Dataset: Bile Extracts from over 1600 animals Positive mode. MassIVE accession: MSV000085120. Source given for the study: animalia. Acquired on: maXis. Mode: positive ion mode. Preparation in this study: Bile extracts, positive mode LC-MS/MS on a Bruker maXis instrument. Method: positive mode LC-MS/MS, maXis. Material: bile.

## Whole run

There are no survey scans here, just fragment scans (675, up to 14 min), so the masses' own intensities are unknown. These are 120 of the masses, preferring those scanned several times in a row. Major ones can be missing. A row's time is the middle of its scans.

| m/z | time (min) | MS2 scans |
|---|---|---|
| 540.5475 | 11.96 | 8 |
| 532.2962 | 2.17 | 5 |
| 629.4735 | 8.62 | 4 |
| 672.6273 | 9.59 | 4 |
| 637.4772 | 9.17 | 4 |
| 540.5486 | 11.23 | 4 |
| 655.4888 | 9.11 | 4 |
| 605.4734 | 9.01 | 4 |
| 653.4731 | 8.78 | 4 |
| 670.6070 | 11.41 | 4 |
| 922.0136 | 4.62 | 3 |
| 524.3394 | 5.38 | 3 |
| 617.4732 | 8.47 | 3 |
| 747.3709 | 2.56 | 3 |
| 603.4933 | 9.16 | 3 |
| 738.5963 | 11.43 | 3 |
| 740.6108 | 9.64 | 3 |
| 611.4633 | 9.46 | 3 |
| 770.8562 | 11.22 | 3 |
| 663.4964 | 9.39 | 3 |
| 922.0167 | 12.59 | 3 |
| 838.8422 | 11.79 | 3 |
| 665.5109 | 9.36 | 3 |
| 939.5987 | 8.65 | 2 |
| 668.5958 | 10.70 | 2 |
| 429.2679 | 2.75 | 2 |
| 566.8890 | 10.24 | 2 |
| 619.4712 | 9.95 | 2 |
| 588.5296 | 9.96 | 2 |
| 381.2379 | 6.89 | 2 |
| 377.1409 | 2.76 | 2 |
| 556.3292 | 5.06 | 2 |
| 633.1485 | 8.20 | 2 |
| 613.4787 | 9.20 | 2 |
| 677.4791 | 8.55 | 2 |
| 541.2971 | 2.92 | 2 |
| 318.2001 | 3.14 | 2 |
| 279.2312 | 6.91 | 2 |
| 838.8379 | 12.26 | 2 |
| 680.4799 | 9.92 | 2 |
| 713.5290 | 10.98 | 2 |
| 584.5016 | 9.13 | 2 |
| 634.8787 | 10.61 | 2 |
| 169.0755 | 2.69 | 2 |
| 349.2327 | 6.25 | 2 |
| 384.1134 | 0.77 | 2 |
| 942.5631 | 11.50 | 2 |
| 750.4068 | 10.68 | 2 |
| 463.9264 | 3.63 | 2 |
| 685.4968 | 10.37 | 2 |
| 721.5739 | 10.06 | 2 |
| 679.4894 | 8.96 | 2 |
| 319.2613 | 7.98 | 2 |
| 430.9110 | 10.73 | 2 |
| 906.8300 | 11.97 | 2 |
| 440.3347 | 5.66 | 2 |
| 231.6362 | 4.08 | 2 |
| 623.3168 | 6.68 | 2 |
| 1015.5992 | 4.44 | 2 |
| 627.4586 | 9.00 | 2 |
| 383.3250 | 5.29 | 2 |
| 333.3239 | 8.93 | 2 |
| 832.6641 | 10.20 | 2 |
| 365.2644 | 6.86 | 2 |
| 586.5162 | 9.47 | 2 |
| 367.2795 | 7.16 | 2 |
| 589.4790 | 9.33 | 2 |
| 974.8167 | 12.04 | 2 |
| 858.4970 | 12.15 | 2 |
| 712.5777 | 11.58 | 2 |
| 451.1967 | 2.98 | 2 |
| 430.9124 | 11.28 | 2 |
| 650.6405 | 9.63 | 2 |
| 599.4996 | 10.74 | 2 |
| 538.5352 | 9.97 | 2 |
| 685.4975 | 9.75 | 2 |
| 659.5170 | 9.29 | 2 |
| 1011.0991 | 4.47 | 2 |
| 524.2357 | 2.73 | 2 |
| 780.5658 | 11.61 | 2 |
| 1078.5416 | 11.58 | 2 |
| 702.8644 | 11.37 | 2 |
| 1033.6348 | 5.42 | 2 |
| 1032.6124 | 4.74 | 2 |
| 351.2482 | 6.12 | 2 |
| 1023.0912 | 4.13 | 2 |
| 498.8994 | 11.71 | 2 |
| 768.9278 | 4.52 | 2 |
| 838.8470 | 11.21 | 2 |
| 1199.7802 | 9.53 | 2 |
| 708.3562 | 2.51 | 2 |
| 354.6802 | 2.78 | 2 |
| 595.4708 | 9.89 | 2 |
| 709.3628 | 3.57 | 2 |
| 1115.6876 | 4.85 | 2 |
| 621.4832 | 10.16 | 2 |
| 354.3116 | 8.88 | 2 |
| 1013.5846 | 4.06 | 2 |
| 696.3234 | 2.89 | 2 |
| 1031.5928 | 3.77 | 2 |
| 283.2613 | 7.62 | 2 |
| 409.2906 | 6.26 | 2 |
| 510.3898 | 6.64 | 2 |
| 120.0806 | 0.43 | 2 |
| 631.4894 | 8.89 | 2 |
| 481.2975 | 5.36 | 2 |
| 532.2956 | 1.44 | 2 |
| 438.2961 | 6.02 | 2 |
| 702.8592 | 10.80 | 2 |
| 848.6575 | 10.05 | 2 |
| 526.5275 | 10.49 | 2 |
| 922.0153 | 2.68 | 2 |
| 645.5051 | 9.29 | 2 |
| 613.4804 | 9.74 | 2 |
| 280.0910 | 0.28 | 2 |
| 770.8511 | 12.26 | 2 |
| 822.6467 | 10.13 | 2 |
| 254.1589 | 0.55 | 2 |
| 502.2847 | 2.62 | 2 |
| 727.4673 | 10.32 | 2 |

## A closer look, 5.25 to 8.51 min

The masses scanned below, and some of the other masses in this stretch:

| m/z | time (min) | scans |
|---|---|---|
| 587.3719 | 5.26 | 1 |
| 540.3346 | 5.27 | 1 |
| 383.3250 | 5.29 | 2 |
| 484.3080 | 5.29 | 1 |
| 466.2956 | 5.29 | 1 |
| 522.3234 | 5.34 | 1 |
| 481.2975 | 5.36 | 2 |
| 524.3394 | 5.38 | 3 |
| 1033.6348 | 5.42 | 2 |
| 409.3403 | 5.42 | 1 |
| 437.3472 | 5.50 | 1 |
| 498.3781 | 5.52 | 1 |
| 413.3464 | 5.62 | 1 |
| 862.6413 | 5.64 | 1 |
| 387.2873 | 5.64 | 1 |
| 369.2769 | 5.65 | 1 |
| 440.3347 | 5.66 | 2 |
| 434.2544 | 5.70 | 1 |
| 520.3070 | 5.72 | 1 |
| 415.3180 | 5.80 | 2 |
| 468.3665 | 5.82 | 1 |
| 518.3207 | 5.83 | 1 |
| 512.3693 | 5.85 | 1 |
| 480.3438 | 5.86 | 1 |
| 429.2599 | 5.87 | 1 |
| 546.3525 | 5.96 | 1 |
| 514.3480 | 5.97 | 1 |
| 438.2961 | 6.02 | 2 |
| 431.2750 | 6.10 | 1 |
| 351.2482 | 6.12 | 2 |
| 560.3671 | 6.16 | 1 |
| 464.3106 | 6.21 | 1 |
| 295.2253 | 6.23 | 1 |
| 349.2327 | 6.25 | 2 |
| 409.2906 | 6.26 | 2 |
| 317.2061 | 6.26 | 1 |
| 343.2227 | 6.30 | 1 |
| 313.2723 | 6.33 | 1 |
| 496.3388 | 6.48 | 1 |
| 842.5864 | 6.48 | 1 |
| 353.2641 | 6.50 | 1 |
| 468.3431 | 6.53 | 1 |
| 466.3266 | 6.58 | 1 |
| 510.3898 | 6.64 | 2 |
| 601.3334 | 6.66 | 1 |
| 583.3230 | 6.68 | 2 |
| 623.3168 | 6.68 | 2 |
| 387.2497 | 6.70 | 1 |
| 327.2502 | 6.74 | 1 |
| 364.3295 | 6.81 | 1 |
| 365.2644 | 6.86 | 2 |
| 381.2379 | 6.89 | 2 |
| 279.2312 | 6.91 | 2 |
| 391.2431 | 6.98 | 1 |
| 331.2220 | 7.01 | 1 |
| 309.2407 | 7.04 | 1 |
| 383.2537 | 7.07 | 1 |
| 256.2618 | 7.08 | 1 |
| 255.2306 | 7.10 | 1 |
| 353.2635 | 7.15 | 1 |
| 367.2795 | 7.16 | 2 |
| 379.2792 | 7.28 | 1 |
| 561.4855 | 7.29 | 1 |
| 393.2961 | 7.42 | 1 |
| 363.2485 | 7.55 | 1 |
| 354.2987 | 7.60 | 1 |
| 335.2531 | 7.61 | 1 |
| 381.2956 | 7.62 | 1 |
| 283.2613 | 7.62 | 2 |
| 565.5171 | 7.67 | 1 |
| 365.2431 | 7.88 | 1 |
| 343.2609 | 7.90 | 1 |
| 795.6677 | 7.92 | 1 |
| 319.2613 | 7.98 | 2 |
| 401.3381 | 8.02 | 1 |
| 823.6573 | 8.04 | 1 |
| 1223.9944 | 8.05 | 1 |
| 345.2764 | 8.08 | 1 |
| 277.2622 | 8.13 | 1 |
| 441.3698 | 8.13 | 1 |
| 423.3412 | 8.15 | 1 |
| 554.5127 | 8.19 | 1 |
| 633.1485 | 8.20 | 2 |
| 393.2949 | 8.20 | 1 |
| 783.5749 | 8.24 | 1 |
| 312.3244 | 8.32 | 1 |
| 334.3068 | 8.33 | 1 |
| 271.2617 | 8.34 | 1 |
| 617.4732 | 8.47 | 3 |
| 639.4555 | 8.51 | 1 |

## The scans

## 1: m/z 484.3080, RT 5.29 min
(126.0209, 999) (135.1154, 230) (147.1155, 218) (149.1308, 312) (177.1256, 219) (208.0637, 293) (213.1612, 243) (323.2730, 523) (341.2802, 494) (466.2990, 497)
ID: Putatively Taurolithocholic acid (C26H45NO5S, [M+H]+): CC(CCC(=O)NCCS(=O)(=O)O)C1CCC2C3CCC4CC(O)CCC4(C)C3CCC12C The isomer CC(CCC(=O)NCCS(=O)(=O)O)C1CCC2C3CCC4CCCCC4(C)C3CC(O)C12C fits about as well.
Annotated peaks:
- m/z 126.0209 C2H8NO3S+
- m/z 135.1154 C10H15+
- m/z 147.1155 C11H15+
- m/z 149.1308 C11H17+
- m/z 177.1256 C12H17O+
- m/z 208.0637 C7H14NO4S+
- m/z 341.2802 C24H37O+
- m/z 466.2990 C26H44NO4S+ (H2O lost)

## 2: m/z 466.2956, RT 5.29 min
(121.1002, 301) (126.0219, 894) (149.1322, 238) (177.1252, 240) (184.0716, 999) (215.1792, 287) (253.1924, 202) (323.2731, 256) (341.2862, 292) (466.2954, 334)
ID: Comes out with scan 1, and together they fit one molecule, C26H45NO5S, as [M+H]+ there and [M+H-H2O]+ here. The ion is then C26H44NO4S+.
Annotated peaks:
- m/z 121.1002 C9H13+
- m/z 126.0219 C2H8NO3S+
- m/z 149.1322 C11H17+
- m/z 215.1792 C16H23+
- m/z 253.1924 C19H25+
- m/z 466.2954 C26H44NO4S+ precursor

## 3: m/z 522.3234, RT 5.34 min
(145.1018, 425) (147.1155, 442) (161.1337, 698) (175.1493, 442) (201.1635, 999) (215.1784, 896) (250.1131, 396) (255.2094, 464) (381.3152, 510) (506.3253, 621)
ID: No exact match. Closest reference: a known compound, CC(CCC(O)C(C)C(=O)O)C1CCC2C3C(O)CC4CC(O)CCC4(C)C3CCC12C ([M+H-2H2O]+ 415.3207), shifted by +107.0041 (+C2H5NO2S). Ion formula C29H48NO5S+. The scaffold is a hypothesis.
Annotated peaks:
- m/z 145.1018 C11H13+
- m/z 147.1155 C11H15+
- m/z 161.1337 C12H17+
- m/z 175.1493 C13H19+
- m/z 201.1635 C15H21+
- m/z 215.1784 C16H23+
- m/z 255.2094 C19H27+

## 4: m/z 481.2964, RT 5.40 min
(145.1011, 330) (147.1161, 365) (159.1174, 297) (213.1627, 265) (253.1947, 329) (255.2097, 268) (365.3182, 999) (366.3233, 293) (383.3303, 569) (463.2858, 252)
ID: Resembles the [M+H-H2O]+ spectrum of CARP toxin (CC(CCCC(CO)COS(=O)(=O)O)C1CCC2C3C(O)CC4CC(O)CCC4(C)C3CC(O)C12C, m/z 515.3037); the precursor differs by -H2O2. Ion formula C27H45O5S+. The link is tentative.
Annotated peaks:
- m/z 145.1011 C11H13+
- m/z 147.1161 C11H15+
- m/z 159.1174 C12H15+
- m/z 213.1627 C16H21+
- m/z 253.1947 C19H25+
- m/z 255.2097 C19H27+
- m/z 383.3303 C27H43O+ (H2O4S lost)

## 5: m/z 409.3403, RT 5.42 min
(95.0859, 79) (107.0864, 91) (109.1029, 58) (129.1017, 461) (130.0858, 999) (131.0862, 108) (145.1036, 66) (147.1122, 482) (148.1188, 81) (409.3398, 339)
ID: Ion C24H45N2O3+, likely [M+H]+ of C24H44N2O3; structure open. Estimated probability 0.90. Likely class: Carboxylic acids and derivatives.
Annotated peaks:
- m/z 95.0859 C7H11+
- m/z 107.0864 C8H11+
- m/z 129.1017 C6H13N2O+
- m/z 130.0858 C6H12NO2+
- m/z 147.1122 C6H15N2O2+
- m/z 409.3398 C24H45N2O3+ precursor

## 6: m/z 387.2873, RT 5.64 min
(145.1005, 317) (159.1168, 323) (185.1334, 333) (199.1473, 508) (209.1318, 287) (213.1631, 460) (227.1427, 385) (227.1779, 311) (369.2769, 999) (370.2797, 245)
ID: The ion is C25H39O3+. Estimated probability 1.00.
Annotated peaks:
- m/z 145.1005 C11H13+
- m/z 159.1168 C12H15+
- m/z 185.1334 C14H17+
- m/z 199.1473 C15H19+ (C10H20O3 lost)
- m/z 209.1318 C16H17+
- m/z 213.1631 C16H21+ (C9H18O3 lost)
- m/z 227.1427 C16H19O+ (C9H20O2 lost)
- m/z 227.1779 C17H23+ (C8H16O3 lost)
- m/z 369.2769 C25H37O2+ (H2O lost)

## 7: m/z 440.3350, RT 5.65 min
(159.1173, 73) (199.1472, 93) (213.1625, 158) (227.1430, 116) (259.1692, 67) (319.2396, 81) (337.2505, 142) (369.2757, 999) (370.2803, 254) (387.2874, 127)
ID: C25H42O5, [M+NH4]+: Cholic Acid, Methyl Ester or an isomer (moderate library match). COC(=O)CCC(C)C1CCC2C3C(O)CC4CC(O)CCC4(C)C3CC(O)C12C.
Annotated peaks:
- m/z 159.1173 C12H15+
- m/z 199.1472 C15H19+
- m/z 213.1625 C16H21+
- m/z 337.2505 C24H33O+
- m/z 369.2757 C25H37O2+
- m/z 387.2874 C25H39O3+ (2 H2O + NH3 lost)

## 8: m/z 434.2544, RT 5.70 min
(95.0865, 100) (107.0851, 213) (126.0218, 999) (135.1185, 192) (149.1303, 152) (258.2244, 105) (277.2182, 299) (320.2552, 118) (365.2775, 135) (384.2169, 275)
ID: Ion formula probably C21H40NO6S+. Estimated probability 0.87.
Annotated peaks:
- m/z 95.0865 C7H11+
- m/z 107.0851 C8H11+
- m/z 126.0218 C2H8NO3S+
- m/z 258.2244 C15H32NS+ (C6H8O6 lost)
- m/z 384.2169 C20H34NO4S+

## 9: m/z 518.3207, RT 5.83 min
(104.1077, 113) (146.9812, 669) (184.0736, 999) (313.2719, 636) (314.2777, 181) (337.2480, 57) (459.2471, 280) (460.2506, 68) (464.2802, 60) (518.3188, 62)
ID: The ion is C24H50NNaO7P+. Estimated probability 1.00. Likely class: Glycerophospholipids.
Annotated peaks:
- m/z 104.1077 C5H14NO+
- m/z 146.9812 C2H5NaO4P+
- m/z 313.2719 C19H37O3+
- m/z 459.2471 C21H41NaO7P+ (C3H9N lost)
- m/z 518.3188 C24H50NNaO7P+ precursor

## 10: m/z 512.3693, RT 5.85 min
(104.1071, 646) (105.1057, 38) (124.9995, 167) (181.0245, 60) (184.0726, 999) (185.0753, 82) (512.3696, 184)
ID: The ion is C25H55NO7P+. Estimated probability 0.99. Likely class: Glycerophospholipids.
Annotated peaks:
- m/z 104.1071 C5H14NO+
- m/z 124.9995 C2H6O4P+
- m/z 181.0245 C5H10O5P+
- m/z 184.0726 C5H15NO4P+
- m/z 512.3696 C25H55NO7P+ precursor

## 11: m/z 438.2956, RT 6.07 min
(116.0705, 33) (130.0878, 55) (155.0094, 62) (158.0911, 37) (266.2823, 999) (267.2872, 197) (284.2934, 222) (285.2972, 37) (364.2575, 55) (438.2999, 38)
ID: C21H44NO6P, [M+H]+: LPE O-16:1 or an isomer (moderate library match). Double-bond position and branching are not determined. Class: ether lysophosphatidylethanolamine.
Annotated peaks:
- m/z 155.0094 C3H8O5P+
- m/z 266.2823 C18H36N+ (C3H9O6P lost)
- m/z 284.2934 C18H38NO+ (C3H7O5P lost)
- m/z 364.2575 C18H39NO4P+ (C3H6O2 lost)
- m/z 438.2999 C21H45NO6P+ precursor

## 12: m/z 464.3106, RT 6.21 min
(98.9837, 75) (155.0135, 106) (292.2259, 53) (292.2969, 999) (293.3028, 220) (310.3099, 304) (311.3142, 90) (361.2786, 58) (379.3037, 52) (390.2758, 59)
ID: Ion C23H47NO6P+, likely [M+H]+ of C23H46NO6P; structure open. Estimated probability 0.93.
Annotated peaks:
- m/z 98.9837 H4O4P+
- m/z 292.2969 C20H38N+ (C3H9O6P lost)
- m/z 310.3099 C20H40NO+ (C3H7O5P lost)
- m/z 390.2758 C20H41NO4P+ (C3H6O2 lost)
Ranked candidates for C23H46NO6P [M+H]+:
- CCCCCC=CCC=CCCCCCCCCNCCOP(=O)(O)OCC(O)CO (in silico) 14%
- other 86%

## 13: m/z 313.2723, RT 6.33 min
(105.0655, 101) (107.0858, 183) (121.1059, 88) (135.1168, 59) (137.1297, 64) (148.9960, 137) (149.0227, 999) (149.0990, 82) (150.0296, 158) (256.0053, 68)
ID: Ion formula probably C19H37O3+.

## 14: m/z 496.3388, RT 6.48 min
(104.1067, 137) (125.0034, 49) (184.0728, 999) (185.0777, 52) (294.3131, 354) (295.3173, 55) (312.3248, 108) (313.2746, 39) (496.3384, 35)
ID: [M+H]+ of LPC 16:0, C24H50NO7P (rule-based lipid annotation).
Annotated peaks:
- m/z 104.1067 C5H14NO+
- m/z 184.0728 C5H15NO4P+
- m/z 294.3131 C20H40N+
- m/z 312.3248 C20H42NO+ (C4H9O6P lost)
- m/z 496.3384 C24H51NO7P+ precursor

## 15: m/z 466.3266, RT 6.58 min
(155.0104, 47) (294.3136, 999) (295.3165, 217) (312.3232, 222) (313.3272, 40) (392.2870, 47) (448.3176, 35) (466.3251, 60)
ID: Ion C23H49NO6P+, likely [M+H]+ of C23H48NO6P; structure open. Estimated probability 0.98. Likely class: Glycerophospholipids.
Annotated peaks:
- m/z 155.0104 C3H8O5P+
- m/z 294.3136 C20H40N+ (C3H9O6P lost)
- m/z 312.3232 C20H42NO+ (C3H7O5P lost)
- m/z 466.3251 C23H49NO6P+ precursor
Ranked candidates for C23H48NO6P [M+H]+:
- CCCCCCCCC=CCCCCCCCCNCCOP(=O)(O)OCC(O)CO (in silico) 9%
- other 91%

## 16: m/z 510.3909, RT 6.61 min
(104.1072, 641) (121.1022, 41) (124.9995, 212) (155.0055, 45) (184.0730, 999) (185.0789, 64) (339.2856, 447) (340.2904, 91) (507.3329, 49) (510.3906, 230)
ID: Level 3: C26H56NO6P | [M+H]+ | LPC O-18:0 or isomer.
Annotated peaks:
- m/z 104.1072 C5H14NO+
- m/z 124.9995 C2H6O4P+
- m/z 184.0730 C5H15NO4P+
- m/z 510.3906 C26H57NO6P+ precursor

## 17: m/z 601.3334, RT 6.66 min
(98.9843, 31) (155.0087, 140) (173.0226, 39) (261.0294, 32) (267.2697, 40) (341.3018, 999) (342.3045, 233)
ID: Likely the lipid LPI 18:0 (C27H53O12P, [M+H]+). Estimated probability 0.78.
Annotated peaks:
- m/z 155.0087 C3H8O5P+
- m/z 267.2697 C18H35O+
- m/z 341.3018 C21H41O3+

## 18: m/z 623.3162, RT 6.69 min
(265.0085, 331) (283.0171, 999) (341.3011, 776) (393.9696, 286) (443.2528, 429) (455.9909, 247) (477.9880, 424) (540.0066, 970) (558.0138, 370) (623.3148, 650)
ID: Elutes with scan 17, and the two masses fit one molecule, C27H53O12P, as [M+H]+ there and [M+Na]+ here. Tentatively the lipid LPI 18:0 (C27H53O12P, [M+Na]+).

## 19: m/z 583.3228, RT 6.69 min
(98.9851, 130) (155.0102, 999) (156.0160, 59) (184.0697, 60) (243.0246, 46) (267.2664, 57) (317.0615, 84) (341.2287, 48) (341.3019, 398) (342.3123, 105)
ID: Likely the lipid LPI 18:0 (C27H53O12P, [M+H-H2O]+). Estimated probability 0.74.
Annotated peaks:
- m/z 98.9851 H4O4P+
- m/z 155.0102 C3H8O5P+
- m/z 267.2664 C18H35O+
- m/z 341.2287 C19H33O5+
- m/z 341.3019 C21H41O3+

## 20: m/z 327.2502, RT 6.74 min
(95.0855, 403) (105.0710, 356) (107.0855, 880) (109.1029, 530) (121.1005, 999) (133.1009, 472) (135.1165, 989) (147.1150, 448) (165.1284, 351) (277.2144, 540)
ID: Ion formula probably C19H35O4+. This spectrum alone may not be enough to confirm it. Estimated probability 0.63.
Annotated peaks:
- m/z 95.0855 C7H11+
- m/z 105.0710 C8H9+
- m/z 107.0855 C8H11+
- m/z 121.1005 C9H13+
- m/z 133.1009 C10H13+
- m/z 135.1165 C10H15+ (C9H20O4 lost)
- m/z 147.1150 C11H15+
- m/z 165.1284 C11H17O+ (C8H18O3 lost)
- m/z 277.2144 C18H29O2+

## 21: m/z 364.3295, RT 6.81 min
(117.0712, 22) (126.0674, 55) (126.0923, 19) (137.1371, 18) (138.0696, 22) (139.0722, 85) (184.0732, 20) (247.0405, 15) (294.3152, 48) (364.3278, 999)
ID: Formula candidates: C22H42N3O+ 0.14. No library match.

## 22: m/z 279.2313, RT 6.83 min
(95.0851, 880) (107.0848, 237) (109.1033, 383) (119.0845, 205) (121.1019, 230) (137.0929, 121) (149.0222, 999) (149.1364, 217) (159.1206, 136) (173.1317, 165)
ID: The ion is C18H31O2+. Some main peaks are unassigned, so the spectrum may be mixed.

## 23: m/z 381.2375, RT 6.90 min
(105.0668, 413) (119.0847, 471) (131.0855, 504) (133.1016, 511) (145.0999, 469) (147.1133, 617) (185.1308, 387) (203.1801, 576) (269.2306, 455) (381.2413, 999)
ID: Fragments with one fitting formula: 133.1016 C10H13+. No formula scored well. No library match.

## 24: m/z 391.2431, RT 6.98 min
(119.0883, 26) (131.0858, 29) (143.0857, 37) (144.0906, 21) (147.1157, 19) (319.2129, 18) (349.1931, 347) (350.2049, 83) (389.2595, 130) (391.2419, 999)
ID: Fragments with one fitting formula: 143.0857 C11H11+, 131.0858 C10H11+. No formula scored well. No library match.

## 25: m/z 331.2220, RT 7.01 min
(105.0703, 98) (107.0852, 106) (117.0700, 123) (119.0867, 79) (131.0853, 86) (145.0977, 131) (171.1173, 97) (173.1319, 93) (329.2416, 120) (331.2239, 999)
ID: Fragments with one fitting formula: 117.0700 C9H9+, 105.0703 C8H9+. No formula scored well. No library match.

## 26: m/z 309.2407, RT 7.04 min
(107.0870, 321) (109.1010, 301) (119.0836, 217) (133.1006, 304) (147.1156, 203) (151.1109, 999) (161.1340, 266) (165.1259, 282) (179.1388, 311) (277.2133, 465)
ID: Losses from the precursor: CH4O to 277.2133. Formula candidates: C19H33O3+ 0.72. Assuming C19H33O3+: fragment formulas: 277.2133 C18H29O2+, 165.1259 C11H17O+, 161.1340 C12H17+, 151.1109 C10H15O+, 147.1156 C11H15+, 133.1006 C10H13+, 109.1010 C8H13+, 107.0870 C8H11+. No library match. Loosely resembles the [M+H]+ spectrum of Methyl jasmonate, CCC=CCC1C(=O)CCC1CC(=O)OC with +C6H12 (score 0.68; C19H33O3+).

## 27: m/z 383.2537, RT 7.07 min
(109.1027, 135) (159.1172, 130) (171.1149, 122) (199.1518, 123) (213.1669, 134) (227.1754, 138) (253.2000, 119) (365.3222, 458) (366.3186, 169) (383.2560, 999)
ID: Fragments with one fitting formula: 159.1172 C12H15+, 109.1027 C8H13+. No formula scored well. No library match.

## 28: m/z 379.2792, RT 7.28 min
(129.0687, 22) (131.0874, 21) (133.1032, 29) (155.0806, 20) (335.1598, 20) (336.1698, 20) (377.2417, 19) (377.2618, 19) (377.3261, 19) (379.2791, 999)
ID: The ion is C21H40NaO4+. Another ion of the same compound would help confirm this.

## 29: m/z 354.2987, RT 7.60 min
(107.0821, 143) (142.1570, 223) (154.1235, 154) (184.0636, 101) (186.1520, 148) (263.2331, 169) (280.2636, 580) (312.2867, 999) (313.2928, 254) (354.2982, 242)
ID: Losses from the precursor: C2H2O to 312.2867. Formula candidates: C21H40NO3+ 0.36. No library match.

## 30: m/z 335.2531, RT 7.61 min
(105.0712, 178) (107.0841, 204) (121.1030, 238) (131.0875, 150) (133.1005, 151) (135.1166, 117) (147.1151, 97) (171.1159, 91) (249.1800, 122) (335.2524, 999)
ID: No formula scored well. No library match.

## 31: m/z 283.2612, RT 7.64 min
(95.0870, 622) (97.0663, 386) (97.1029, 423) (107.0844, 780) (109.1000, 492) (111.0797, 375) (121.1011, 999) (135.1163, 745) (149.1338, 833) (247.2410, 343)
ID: Ion C18H35O2+, likely [M+H]+ of C18H34O2; structure open. Estimated probability 0.85.
Annotated peaks:
- m/z 95.0870 C7H11+ (C11H24O2 lost)
- m/z 97.0663 C6H9O+ (C12H26O lost)
- m/z 107.0844 C8H11+
- m/z 109.1000 C8H13+ (C10H22O2 lost)
- m/z 111.0797 C7H11O+ (C11H24O lost)
- m/z 121.1011 C9H13+
- m/z 135.1163 C10H15+
- m/z 149.1338 C11H17+
- m/z 247.2410 C18H31+ (2 H2O lost)

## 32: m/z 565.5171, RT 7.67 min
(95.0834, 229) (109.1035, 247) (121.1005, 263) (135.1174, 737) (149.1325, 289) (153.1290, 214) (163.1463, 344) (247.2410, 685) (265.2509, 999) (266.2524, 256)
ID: Appears at about the same time as scan 31, and together they fit one molecule, C18H34O2, as [M+H]+ there and [2M+H]+ here. That would make the ion C36H69O4+.
Annotated peaks:
- m/z 121.1005 C9H13+
- m/z 135.1174 C10H15+
- m/z 149.1325 C11H17+
- m/z 153.1290 C10H17O+
- m/z 163.1463 C12H19+
- m/z 247.2410 C18H31+
- m/z 265.2509 C18H33O+

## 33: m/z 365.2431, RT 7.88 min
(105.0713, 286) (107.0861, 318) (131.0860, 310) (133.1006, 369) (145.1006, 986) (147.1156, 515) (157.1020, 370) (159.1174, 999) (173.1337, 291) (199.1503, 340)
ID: Tentatively the lipid FA 22:6 methyl ester (C23H34O2, [M+Na]+). Another ion of the same compound would help confirm this. Estimated probability 0.61.
Annotated peaks:
- m/z 105.0713 C8H9+
- m/z 107.0861 C8H11+
- m/z 131.0860 C10H11+
- m/z 133.1006 C10H13+
- m/z 145.1006 C11H13+
- m/z 157.1020 C12H13+
- m/z 159.1174 C12H15+
- m/z 173.1337 C13H17+ (C10H17NaO2 lost)

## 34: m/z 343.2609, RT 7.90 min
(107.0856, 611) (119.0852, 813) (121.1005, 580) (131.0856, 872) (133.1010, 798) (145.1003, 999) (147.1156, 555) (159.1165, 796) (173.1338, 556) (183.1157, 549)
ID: Comes out with scan 33, and the two masses fit one molecule, C23H34O2, as [M+Na]+ there and [M+H]+ here. Tentatively the lipid FA 22:6 methyl ester (C23H34O2, [M+H]+). Estimated probability 0.68.
Annotated peaks:
- m/z 107.0856 C8H11+
- m/z 119.0852 C9H11+
- m/z 121.1005 C9H13+
- m/z 131.0856 C10H11+
- m/z 133.1010 C10H13+
- m/z 145.1003 C11H13+ (C12H22O2 lost)
- m/z 147.1156 C11H15+ (C12H20O2 lost)
- m/z 159.1165 C12H15+ (C11H20O2 lost)
- m/z 173.1338 C13H17+ (C10H18O2 lost)
- m/z 183.1157 C14H15+ (C9H20O2 lost)

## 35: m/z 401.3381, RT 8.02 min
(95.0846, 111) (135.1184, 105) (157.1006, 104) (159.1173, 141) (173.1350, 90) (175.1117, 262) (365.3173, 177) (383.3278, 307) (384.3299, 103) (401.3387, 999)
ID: The ion is C27H45O2+. Estimated probability 0.97. Likely class: Steroids and steroid derivatives.
Annotated peaks:
- m/z 95.0846 C7H11+
- m/z 135.1184 C10H15+
- m/z 157.1006 C12H13+
- m/z 159.1173 C12H15+
- m/z 175.1117 C12H15O+
- m/z 365.3173 C27H41+ (2 H2O lost)
- m/z 383.3278 C27H43O+ (H2O lost)
- m/z 401.3387 C27H45O2+ precursor
Ranked candidates for C27H44O2 [M+H]+:
- 7-Oxocholesterol, CC(C)CCCC(C)C1CCC2C3C(=O)C=C4CC(O)CCC4(C)C3CCC12C 27%
- alfacalcidol, C=C1C(=CC=C2CCCC3(C)C2CCC3C(C)CCCC(C)C)CC(O)CC1O 13%
- Calcidiol, C=C1CCC(O)CC1=CC=C1CCCC2(C)C1CCC2C(C)CCCC(C)(C)O 6%
- other 54%

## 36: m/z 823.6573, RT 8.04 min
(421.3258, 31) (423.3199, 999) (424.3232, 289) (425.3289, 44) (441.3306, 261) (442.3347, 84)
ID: The ion is C54H88NaO4+. Estimated probability 0.94. Likely class: Steroids and steroid derivatives.
Annotated peaks:
- m/z 423.3199 C27H44NaO2+
- m/z 441.3306 C27H46NaO3+

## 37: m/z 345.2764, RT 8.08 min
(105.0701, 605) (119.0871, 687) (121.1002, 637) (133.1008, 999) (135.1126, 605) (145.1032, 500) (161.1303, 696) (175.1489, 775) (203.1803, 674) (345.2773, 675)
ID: Likely the lipid FA 22:5 methyl ester (C23H36O2, [M+H]+). Estimated probability 0.77.
Annotated peaks:
- m/z 105.0701 C8H9+
- m/z 119.0871 C9H11+
- m/z 121.1002 C9H13+
- m/z 133.1008 C10H13+
- m/z 175.1489 C13H19+ (C10H18O2 lost)
- m/z 203.1803 C15H23+ (C8H14O2 lost)
- m/z 345.2773 C23H37O2+ precursor

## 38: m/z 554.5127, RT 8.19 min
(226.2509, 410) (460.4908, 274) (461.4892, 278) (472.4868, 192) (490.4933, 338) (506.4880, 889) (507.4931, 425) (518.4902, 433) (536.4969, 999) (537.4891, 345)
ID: Ion C34H68NO4+, likely [M+H]+ of C34H67NO4; structure open. Estimated probability 0.94. Likely class: Sphingolipids.
Annotated peaks:
- m/z 226.2509 C15H32N+
- m/z 460.4908 C32H62N+ (C2H6O4 lost)
- m/z 472.4868 C33H62N+
- m/z 490.4933 C33H64NO+ (CH2O2 + H2O lost)
- m/z 506.4880 C33H64NO2+ (CH4O2 lost)
- m/z 518.4902 C34H64NO2+ (2 H2O lost)
- m/z 537.4891 C34H65O4+ (NH3 lost)

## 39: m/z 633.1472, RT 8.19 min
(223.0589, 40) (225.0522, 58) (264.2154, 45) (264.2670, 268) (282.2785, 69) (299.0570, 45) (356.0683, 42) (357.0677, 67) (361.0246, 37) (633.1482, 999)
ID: Likely siloxane background ion. This scan alone may not settle the call. Estimated probability 0.93.

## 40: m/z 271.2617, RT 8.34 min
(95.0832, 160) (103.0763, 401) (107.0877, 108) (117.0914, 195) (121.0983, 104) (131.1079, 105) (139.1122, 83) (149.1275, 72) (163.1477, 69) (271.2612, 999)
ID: Likely Methyl hexadecanoate, CCCCCCCCCCCCCCCC(=O)OC or a close isomer (C17H34O2, [M+H]+). Estimated probability 0.86. Likely class: Fatty Acyls.
Annotated peaks:
- m/z 103.0763 C5H11O2+ (C12H24 lost)
- m/z 117.0914 C6H13O2+ (C11H22 lost)
- m/z 131.1079 C7H15O2+ (C10H20 lost)
- m/z 139.1122 C9H15O+
- m/z 271.2612 C17H35O2+ precursor
Ranked candidates for C17H34O2 [M+H]+:
- Methyl hexadecanoate, CCCCCCCCCCCCCCCC(=O)OC 38%
- other 62%

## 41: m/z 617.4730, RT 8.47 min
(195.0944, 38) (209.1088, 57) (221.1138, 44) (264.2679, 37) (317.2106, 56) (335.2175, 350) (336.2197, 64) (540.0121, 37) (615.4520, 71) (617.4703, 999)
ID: Ion formula probably C36H66NaO6+. Estimated probability 0.62.
Annotated peaks:
- m/z 221.1138 C11H18NaO3+
- m/z 335.2175 C18H32NaO4+
- m/z 617.4703 C36H66NaO6+ precursor

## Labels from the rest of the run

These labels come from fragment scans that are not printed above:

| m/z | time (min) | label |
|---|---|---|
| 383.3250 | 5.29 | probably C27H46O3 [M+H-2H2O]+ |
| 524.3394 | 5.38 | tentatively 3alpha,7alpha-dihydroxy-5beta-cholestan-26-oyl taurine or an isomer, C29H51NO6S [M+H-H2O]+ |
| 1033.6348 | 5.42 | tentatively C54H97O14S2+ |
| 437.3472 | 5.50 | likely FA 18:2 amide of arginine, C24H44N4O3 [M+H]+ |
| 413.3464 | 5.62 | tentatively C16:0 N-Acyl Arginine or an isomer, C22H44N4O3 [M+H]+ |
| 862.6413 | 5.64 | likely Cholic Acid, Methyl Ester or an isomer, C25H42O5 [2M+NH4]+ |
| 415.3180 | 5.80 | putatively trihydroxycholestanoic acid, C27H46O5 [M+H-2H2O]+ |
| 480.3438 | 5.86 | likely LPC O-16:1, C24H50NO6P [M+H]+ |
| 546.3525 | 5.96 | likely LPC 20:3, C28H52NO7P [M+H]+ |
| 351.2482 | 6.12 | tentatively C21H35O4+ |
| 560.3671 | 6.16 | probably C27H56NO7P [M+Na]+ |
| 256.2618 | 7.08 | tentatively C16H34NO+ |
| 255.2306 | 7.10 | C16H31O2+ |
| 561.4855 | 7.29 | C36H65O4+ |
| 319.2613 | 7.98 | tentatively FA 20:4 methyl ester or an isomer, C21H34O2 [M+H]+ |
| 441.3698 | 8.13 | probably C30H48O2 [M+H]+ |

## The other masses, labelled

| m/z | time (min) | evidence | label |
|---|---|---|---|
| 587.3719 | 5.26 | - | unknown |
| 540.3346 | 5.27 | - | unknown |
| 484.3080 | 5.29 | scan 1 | putatively Taurolithocholic acid or an isomer, C26H45NO5S [M+H]+ |
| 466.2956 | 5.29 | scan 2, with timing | probably [M+H-H2O]+ of the molecule that gives 484.3080 (putatively Taurolithocholic acid or an isomer) |
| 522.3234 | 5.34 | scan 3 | C29H48NO5S+ |
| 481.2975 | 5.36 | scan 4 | C27H45O5S+ |
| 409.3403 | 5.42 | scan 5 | probably C24H44N2O3 [M+H]+ |
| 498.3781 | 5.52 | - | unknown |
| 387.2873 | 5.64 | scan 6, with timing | probably [M+H-2H2O]+ of the molecule that gives 862.6413 (likely Cholic Acid, Methyl Ester or an isomer) |
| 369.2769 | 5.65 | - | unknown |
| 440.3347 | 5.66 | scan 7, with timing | probably [M+NH4]+ of the molecule that gives 862.6413 (likely Cholic Acid, Methyl Ester or an isomer) |
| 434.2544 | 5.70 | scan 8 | tentatively C21H40NO6S+ |
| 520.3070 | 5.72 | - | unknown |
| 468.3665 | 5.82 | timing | probably [M+NH4]+ of the molecule that gives 415.3180 (putatively trihydroxycholestanoic acid) |
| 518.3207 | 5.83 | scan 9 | C24H50NNaO7P+ |
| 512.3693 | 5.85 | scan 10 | C25H55NO7P+ |
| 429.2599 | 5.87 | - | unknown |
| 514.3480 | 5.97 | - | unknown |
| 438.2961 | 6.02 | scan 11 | tentatively LPE O-16:1 or an isomer, C21H44NO6P [M+H]+ |
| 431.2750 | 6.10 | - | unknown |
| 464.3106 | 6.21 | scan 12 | probably C23H46NO6P [M+H]+ |
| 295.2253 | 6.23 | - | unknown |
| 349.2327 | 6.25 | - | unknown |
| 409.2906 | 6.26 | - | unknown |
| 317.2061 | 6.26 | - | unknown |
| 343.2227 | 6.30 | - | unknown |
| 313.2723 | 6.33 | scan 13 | tentatively C19H37O3+ |
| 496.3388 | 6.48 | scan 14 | LPC 16:0, C24H50NO7P [M+H]+ |
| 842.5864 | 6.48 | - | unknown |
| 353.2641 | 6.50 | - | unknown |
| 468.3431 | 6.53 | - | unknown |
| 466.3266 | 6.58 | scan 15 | probably C23H48NO6P [M+H]+ |
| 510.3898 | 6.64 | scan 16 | tentatively LPC O-18:0 or an isomer, C26H56NO6P [M+H]+ |
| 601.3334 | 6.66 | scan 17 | likely LPI 18:0, C27H53O12P [M+H]+ |
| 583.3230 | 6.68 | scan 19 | likely LPI 18:0, C27H53O12P [M+H-H2O]+ |
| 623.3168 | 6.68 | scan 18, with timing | probably [M+Na]+ of the molecule that gives 601.3334 (likely LPI 18:0) |
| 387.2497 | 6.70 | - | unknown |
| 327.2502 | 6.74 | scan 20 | tentatively C19H35O4+ |
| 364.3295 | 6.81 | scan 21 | unknown |
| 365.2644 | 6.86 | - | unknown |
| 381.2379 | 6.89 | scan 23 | unknown |
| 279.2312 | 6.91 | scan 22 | probably C18H31O2+ (the spectrum may be mixed) |
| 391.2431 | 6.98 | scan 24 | unknown |
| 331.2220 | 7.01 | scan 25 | unknown |
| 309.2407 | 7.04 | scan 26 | unknown |
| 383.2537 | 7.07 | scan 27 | unknown |
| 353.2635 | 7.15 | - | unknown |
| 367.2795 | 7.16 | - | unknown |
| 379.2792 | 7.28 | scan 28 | probably C21H40NaO4+ |
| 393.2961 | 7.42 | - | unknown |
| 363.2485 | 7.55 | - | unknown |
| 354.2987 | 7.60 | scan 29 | unknown |
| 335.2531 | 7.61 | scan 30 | unknown |
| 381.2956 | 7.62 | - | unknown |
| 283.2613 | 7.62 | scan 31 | probably C18H34O2 [M+H]+ |
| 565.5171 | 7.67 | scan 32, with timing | probably [2M+H]+ of the molecule that gives 283.2613 (C18H34O2) |
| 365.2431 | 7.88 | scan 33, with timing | probably [M+Na]+ of the molecule that gives 343.2609 (tentatively FA 22:6 methyl ester) |
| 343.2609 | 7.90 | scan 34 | tentatively FA 22:6 methyl ester, C23H34O2 [M+H]+ |
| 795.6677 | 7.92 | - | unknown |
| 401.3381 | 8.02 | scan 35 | C27H45O2+ |
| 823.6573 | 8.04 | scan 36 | C54H88NaO4+ |
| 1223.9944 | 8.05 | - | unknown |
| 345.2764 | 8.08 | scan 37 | likely FA 22:5 methyl ester, C23H36O2 [M+H]+ |
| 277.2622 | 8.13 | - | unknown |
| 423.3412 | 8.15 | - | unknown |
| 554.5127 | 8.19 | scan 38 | probably C34H67NO4 [M+H]+ |
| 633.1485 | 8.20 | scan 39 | probably a siloxane background ion |
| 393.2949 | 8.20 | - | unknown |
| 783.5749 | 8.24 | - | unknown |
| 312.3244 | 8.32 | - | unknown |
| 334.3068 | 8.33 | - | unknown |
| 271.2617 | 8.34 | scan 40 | likely Methyl hexadecanoate or an isomer, C17H34O2 [M+H]+ |
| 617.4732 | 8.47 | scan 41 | tentatively C36H66NaO6+ |
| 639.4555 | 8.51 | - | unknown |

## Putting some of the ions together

- At 5.29 min, 2 masses probably come from one molecule, putatively Taurolithocholic acid or an isomer (C26H45NO5S): 484.3080 [M+H]+ and 466.2956 [M+H-H2O]+.
- At 5.64 min, 3 masses probably come from one molecule, likely Cholic Acid, Methyl Ester or an isomer (C25H42O5): 862.6413 [2M+NH4]+, 440.3347 [M+NH4]+ and 387.2873 [M+H-2H2O]+.
- At 5.80 min, 2 masses probably come from one molecule, putatively trihydroxycholestanoic acid (C27H46O5): 415.3180 [M+H-2H2O]+ and 468.3665 [M+NH4]+.
- At 6.66 min, 2 masses probably come from one molecule, likely LPI 18:0 (C27H53O12P): 601.3334 [M+H]+ and 623.3168 [M+Na]+.
- At 7.62 min, 2 masses probably come from one molecule, C18H34O2: 283.2613 [M+H]+ and 565.5171 [2M+H]+.
- At 7.90 min, 2 masses probably come from one molecule, tentatively FA 22:6 methyl ester (C23H34O2): 343.2609 [M+H]+ and 365.2431 [M+Na]+.